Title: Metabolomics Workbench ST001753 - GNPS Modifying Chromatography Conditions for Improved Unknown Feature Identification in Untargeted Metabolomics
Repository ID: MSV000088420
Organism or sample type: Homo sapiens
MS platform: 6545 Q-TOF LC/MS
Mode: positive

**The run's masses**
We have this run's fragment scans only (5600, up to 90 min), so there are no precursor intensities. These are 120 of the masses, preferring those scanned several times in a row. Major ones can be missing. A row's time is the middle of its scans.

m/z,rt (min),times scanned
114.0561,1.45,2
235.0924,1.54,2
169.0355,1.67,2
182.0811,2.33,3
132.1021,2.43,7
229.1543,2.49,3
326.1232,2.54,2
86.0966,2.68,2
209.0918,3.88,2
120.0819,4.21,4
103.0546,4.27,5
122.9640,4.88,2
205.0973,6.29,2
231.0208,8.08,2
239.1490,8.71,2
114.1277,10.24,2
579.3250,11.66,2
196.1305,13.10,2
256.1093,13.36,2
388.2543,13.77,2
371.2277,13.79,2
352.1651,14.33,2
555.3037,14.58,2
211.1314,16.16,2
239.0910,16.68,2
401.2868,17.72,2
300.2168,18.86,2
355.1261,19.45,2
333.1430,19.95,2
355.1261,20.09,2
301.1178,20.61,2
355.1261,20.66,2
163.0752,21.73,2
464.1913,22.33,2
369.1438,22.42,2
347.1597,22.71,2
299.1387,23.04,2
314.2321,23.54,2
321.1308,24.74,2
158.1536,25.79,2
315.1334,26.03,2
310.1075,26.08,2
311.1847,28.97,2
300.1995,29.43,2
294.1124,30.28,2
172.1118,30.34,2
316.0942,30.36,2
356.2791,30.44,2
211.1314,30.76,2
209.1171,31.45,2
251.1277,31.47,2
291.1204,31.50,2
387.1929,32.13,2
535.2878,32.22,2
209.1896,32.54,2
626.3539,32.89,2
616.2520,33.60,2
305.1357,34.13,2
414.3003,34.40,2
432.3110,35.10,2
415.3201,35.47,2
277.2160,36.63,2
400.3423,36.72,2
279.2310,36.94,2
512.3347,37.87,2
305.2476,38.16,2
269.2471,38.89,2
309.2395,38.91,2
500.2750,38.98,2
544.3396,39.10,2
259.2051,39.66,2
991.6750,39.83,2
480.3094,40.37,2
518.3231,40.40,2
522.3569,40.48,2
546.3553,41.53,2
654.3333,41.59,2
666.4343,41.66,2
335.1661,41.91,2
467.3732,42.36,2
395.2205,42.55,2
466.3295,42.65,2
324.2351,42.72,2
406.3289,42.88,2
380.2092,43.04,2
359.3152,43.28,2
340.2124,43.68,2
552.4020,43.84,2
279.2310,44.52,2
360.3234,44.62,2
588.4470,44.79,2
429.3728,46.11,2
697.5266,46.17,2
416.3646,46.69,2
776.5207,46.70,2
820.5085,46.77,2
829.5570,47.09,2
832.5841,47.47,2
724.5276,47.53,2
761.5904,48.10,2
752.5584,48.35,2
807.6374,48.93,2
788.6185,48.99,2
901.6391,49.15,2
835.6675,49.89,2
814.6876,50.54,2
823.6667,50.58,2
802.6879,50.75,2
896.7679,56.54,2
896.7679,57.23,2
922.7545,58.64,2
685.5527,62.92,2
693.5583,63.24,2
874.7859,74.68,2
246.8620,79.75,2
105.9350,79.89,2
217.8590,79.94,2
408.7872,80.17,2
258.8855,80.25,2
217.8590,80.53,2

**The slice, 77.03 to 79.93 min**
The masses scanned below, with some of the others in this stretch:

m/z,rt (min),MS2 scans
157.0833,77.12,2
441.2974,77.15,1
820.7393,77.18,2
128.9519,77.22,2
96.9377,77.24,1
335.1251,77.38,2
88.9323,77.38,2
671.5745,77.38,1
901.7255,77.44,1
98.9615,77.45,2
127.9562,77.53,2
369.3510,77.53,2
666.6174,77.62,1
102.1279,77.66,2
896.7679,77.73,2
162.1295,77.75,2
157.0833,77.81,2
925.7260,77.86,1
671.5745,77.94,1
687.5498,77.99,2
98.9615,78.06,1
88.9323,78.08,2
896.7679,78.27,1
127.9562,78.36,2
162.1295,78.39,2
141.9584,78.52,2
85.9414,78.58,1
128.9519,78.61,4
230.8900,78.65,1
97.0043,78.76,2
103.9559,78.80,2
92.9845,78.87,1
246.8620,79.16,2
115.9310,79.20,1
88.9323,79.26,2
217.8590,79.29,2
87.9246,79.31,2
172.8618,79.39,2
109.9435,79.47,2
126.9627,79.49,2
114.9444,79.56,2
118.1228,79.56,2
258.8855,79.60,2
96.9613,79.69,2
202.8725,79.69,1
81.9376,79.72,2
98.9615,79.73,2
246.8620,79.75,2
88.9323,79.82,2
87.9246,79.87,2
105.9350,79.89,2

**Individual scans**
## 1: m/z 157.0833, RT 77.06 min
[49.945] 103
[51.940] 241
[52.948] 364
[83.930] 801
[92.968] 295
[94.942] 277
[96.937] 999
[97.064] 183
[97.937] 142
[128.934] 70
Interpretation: Reads as inorganic or metal-containing ion.

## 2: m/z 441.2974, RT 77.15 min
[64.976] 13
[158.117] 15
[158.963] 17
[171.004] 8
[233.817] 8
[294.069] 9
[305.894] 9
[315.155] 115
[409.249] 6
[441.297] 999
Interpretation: Likely formula C26H42O4 ([M+Na]+, ion C26H42NaO4+). Likely class: Benzene and substituted derivatives.
Peak formulas, by exact mass:
- 441.297: C26H42NaO4+ (precursor)
- 315.155: C17H24NaO4+ (loss of C9H18)

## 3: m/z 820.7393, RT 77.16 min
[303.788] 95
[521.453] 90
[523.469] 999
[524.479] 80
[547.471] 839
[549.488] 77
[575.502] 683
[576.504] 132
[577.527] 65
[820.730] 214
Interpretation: triacylglycerol; TG 48:2; C51H94O6; [M+NH4]+.
Peak formulas, by exact mass:
- 820.730: C51H98NO6+ (precursor)
- 575.502: C37H67O4+
- 549.488: C35H65O4+
- 547.471: C35H63O4+
- 523.469: C33H63O4+
- 521.453: C33H61O4+

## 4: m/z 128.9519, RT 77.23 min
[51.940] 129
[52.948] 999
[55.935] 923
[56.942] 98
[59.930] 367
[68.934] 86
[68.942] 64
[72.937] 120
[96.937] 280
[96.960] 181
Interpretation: Reads as inorganic or metal-containing ion.

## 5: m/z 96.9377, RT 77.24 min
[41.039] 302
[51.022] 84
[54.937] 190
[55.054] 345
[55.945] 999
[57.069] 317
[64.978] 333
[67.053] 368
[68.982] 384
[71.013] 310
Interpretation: Reads as inorganic or metal-containing ion.

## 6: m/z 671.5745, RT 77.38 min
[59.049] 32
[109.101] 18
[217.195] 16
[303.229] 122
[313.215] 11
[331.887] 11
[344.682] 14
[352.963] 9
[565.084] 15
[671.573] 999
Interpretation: Likely the lipid CE 20:5 (C47H74O2, [M+H]+).
Peak formulas, by exact mass:
- 671.573: C47H75O2+ (precursor)
- 313.215: C21H29O2+
- 303.229: C20H31O2+
- 217.195: C16H25+
- 109.101: C8H13+
- 59.049: C3H7O+

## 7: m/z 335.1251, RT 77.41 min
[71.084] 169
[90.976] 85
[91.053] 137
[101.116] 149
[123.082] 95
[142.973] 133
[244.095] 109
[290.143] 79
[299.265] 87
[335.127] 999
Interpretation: Likely formula C19H20O4 ([M+Na]+, ion C19H20NaO4+).

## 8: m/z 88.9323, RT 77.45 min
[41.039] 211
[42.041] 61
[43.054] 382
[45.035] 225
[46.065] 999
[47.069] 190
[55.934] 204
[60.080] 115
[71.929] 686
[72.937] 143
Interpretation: Probably not a sample metabolite as such: iron adduct ion, FeHO2+.

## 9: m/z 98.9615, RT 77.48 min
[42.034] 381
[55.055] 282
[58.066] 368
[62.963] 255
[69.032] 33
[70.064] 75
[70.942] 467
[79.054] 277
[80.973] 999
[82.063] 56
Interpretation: Reads as inorganic or metal-containing ion.

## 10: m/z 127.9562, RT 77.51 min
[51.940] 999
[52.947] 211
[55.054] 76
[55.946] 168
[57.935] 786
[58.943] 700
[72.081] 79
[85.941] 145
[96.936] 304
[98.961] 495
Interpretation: Reads as inorganic or metal-containing ion.

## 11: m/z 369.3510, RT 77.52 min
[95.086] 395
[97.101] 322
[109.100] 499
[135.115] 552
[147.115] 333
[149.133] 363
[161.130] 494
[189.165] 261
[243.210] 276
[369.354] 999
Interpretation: Composition C27H45+; not identified further. Likely class: Steroids and steroid derivatives.
Peak formulas, by exact mass:
- 369.354: C27H45+ (precursor)
- 243.210: C18H27+ (loss of C9H18)
- 189.165: C14H21+ (loss of C13H24)
- 149.133: C11H17+
- 109.100: C8H13+
- 97.101: C7H13+
- 95.086: C7H11+

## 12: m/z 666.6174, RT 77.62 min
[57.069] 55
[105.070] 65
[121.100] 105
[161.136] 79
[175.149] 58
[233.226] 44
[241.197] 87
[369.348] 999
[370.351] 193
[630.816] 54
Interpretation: cholesteryl ester; CE 18:2; C45H76O2; [M+NH4]+.
Peak formulas, by exact mass:
- 369.348: C27H45+
- 233.226: C17H29+
- 175.149: C13H19+
- 121.100: C9H13+
- 105.070: C8H9+
- 57.069: C4H9+

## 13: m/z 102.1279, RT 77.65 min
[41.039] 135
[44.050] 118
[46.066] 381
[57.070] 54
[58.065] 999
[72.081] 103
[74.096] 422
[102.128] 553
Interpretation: Tentatively Triethylamine, CCN(CC)CC or a related isomer (C6H15N, [M+H]+). Likely class: Organonitrogen compounds.
Peak formulas, by exact mass:
- 102.128: C6H16N+ (precursor)
- 74.096: C4H12N+ (loss of C2H4)
- 72.081: C4H10N+ (loss of C2H6)
- 58.065: C3H8N+ (loss of C3H8)
- 57.070: C4H9+ (loss of C2H7N)
- 46.066: C2H8N+ (loss of C4H8)
- 44.050: C2H6N+ (loss of C4H10)
- 41.039: C3H5+
Chance of each structure for C6H15N [M+H]+:
- Triethylamine, CCN(CC)CC, p=0.48
- other, p=0.52

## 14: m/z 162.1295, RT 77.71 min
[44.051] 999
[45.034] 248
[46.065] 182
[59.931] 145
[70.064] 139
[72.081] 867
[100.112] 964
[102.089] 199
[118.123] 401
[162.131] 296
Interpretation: Low-mass fragments fit 100.112 C6H14N+, 46.065 C2H8N+, 44.051 C2H6N+.

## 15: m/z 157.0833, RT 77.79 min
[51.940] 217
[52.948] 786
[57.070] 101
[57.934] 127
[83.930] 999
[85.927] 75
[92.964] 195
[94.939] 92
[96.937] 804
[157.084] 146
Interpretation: Reads as inorganic or metal-containing ion.

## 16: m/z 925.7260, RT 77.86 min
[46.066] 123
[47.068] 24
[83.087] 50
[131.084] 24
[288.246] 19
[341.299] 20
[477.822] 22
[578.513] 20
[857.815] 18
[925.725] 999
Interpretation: Low-mass fragments fit 83.087 C6H11+, 46.066 C2H8N+.

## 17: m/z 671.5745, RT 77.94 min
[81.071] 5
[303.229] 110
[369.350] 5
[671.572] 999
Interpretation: Lipid CE 18:2 (C45H76O2, [M+Na]+); chains and positions are not fixed.
Peak formulas, by exact mass:
- 671.572: C45H76NaO2+ (precursor)
- 81.071: C6H9+

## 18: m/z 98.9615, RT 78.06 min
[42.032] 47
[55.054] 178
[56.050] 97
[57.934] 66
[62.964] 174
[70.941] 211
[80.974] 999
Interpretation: Reads as inorganic or metal-containing ion.

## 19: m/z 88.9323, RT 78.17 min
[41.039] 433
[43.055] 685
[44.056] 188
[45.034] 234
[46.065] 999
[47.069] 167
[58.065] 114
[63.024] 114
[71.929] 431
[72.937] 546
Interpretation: Probably not a sample metabolite as such: iron adduct ion, FeHO2+.

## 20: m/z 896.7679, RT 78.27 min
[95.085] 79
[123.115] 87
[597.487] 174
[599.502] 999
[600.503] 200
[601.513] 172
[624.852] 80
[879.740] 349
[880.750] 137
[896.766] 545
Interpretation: Composition C57H102NO6+; not identified further. Likely class: Glycerolipids.
Peak formulas, by exact mass:
- 896.766: C57H102NO6+ (precursor)
- 879.740: C57H99O6+ (loss of NH3)
- 599.502: C39H67O4+
- 597.487: C39H65O4+
- 95.085: C7H11+

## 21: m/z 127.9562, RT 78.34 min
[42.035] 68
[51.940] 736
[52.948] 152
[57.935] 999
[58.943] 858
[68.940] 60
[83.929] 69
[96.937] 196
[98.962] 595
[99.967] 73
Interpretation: Reads as inorganic or metal-containing ion.

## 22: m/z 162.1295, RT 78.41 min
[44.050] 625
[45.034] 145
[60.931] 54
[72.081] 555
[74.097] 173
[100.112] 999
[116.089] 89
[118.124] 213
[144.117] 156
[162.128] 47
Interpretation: Low-mass fragments fit 100.112 C6H14N+, 74.097 C4H12N+, 72.081 C4H10N+, 44.050 C2H6N+.

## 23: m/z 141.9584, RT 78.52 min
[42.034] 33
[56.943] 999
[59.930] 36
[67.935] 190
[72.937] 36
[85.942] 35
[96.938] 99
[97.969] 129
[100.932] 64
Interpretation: Reads as inorganic or metal-containing ion.

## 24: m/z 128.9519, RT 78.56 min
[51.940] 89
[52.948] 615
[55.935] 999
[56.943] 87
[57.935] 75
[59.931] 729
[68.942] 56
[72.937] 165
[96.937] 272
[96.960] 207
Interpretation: Reads as inorganic or metal-containing ion.

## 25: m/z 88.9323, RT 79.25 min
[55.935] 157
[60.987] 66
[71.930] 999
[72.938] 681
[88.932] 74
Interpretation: Reads as inorganic or metal-containing ion.

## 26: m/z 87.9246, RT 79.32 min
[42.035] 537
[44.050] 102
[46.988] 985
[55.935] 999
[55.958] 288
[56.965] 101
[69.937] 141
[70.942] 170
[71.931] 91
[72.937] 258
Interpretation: Reads as inorganic or metal-containing ion.

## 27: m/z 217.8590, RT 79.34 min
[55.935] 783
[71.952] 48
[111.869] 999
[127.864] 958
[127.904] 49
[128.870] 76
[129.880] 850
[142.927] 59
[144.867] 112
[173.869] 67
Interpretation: Reads as inorganic or metal-containing ion.

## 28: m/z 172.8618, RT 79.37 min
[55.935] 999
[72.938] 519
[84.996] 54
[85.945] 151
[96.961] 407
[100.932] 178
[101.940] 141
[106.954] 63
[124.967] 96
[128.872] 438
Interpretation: Reads as inorganic or metal-containing ion.

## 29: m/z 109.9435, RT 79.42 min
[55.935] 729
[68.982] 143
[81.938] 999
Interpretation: Reads as inorganic or metal-containing ion.

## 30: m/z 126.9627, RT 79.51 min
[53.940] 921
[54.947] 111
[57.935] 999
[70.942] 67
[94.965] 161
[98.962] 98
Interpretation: Reads as inorganic or metal-containing ion.

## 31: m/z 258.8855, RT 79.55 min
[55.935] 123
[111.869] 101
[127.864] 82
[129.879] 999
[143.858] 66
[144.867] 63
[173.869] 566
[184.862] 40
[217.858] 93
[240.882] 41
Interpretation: Reads as inorganic or metal-containing ion.

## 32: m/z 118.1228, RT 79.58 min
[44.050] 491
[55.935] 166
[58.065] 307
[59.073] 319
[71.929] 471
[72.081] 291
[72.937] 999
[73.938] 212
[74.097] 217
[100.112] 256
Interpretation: Composition C6H16NO+; not identified further. Likely class: Organonitrogen compounds.
Peak formulas, by exact mass:
- 100.112: C6H14N+ (loss of H2O)
- 74.097: C4H12N+ (loss of C2H4O)
- 72.081: C4H10N+ (loss of C2H6O)
- 58.065: C3H8N+ (loss of C3H8O)
- 44.050: C2H6N+ (loss of C4H10O)

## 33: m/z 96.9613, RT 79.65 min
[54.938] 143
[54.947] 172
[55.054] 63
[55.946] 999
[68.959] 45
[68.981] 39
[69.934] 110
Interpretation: Reads as inorganic or metal-containing ion.

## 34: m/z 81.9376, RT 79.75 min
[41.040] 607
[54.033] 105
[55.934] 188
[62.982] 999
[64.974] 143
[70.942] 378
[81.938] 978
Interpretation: No annotation.

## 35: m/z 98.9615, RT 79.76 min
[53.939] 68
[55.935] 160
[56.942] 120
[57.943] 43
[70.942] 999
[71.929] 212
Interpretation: Reads as inorganic or metal-containing ion.

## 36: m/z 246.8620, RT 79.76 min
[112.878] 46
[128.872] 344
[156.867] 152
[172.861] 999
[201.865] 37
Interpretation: Reads as inorganic or metal-containing ion.

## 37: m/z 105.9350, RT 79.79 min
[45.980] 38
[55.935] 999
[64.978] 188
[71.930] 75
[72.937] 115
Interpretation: Reads as inorganic or metal-containing ion.

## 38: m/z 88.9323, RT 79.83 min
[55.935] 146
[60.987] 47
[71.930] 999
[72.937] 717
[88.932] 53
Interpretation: Reads as inorganic or metal-containing ion.

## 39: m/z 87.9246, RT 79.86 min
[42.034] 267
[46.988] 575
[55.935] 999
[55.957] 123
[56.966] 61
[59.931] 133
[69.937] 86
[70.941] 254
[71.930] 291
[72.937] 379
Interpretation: Reads as inorganic or metal-containing ion.

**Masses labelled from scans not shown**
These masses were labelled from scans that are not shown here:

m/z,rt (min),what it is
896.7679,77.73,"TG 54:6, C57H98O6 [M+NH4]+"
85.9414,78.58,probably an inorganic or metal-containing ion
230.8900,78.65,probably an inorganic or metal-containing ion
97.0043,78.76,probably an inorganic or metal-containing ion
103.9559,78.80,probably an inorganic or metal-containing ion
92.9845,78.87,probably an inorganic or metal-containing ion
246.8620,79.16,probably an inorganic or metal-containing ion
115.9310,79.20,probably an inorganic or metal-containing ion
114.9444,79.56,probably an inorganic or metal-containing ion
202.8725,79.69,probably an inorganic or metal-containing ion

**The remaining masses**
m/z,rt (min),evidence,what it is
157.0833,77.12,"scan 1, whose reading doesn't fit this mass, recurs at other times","no label (perhaps background, or a peak's tail)"
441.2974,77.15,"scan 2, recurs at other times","probably C26H42O4 [M+Na]+ (perhaps background, or a peak's tail)"
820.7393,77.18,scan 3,"TG 48:2, C51H94O6 [M+NH4]+"
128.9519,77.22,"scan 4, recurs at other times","probably an inorganic or metal-containing ion (perhaps background, or a peak's tail)"
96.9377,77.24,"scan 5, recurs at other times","probably an inorganic or metal-containing ion (perhaps background, or a peak's tail)"
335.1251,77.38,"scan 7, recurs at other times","probably C19H20O4 [M+Na]+ (perhaps background, or a peak's tail)"
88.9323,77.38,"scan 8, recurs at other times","probably an iron adduct ion (perhaps background, or a peak's tail)"
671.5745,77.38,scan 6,"likely CE 20:5, C47H74O2 [M+H]+"
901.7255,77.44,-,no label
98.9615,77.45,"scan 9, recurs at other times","probably an inorganic or metal-containing ion (perhaps background, or a peak's tail)"
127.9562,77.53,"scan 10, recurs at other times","probably an inorganic or metal-containing ion (perhaps background, or a peak's tail)"
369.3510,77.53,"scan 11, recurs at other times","C27H45+ (perhaps background, or a peak's tail)"
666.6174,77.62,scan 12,"CE 18:2, C45H76O2 [M+NH4]+"
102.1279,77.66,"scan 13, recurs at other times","tentatively Triethylamine or an isomer, C6H15N [M+H]+, usually a lab contaminant (perhaps background, or a peak's tail)"
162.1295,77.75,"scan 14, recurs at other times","no label (perhaps background, or a peak's tail)"
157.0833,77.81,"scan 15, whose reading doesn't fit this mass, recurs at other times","no label (perhaps background, or a peak's tail)"
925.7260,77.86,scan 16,no label
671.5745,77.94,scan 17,"CE 18:2, C45H76O2 [M+Na]+"
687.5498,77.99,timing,probably [M+K]+ of the molecule that gives 671.5745 (CE 18:2)
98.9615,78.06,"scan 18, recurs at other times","probably an inorganic or metal-containing ion (perhaps background, or a peak's tail)"
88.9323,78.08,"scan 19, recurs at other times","probably an iron adduct ion (perhaps background, or a peak's tail)"
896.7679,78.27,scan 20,C57H102NO6+
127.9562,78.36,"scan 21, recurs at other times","probably an inorganic or metal-containing ion (perhaps background, or a peak's tail)"
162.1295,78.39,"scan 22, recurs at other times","no label (perhaps background, or a peak's tail)"
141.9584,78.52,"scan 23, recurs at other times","probably an inorganic or metal-containing ion (perhaps background, or a peak's tail)"
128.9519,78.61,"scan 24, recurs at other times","probably an inorganic or metal-containing ion (perhaps background, or a peak's tail)"
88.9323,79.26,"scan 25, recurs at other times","probably an inorganic or metal-containing ion (perhaps background, or a peak's tail)"
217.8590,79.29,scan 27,probably an inorganic or metal-containing ion
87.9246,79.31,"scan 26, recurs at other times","probably an inorganic or metal-containing ion (perhaps background, or a peak's tail)"
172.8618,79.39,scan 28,probably an inorganic or metal-containing ion
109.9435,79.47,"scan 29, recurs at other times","probably an inorganic or metal-containing ion (perhaps background, or a peak's tail)"
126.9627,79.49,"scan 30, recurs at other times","probably an inorganic or metal-containing ion (perhaps background, or a peak's tail)"
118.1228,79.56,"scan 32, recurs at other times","C6H16NO+ (perhaps background, or a peak's tail)"
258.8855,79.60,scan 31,probably an inorganic or metal-containing ion
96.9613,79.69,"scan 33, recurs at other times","probably an inorganic or metal-containing ion (perhaps background, or a peak's tail)"
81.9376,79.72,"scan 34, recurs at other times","no label (perhaps background, or a peak's tail)"
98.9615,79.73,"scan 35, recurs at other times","probably an inorganic or metal-containing ion (perhaps background, or a peak's tail)"
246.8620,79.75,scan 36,probably an inorganic or metal-containing ion
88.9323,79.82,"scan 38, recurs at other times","probably an inorganic or metal-containing ion (perhaps background, or a peak's tail)"
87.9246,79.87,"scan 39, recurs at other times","probably an inorganic or metal-containing ion (perhaps background, or a peak's tail)"
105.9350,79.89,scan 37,probably an inorganic or metal-containing ion

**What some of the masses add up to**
- At 77.94 min, 2 masses probably come from one molecule, CE 18:2 (C45H76O2): 671.5745 [M+Na]+ and 687.5498 [M+K]+.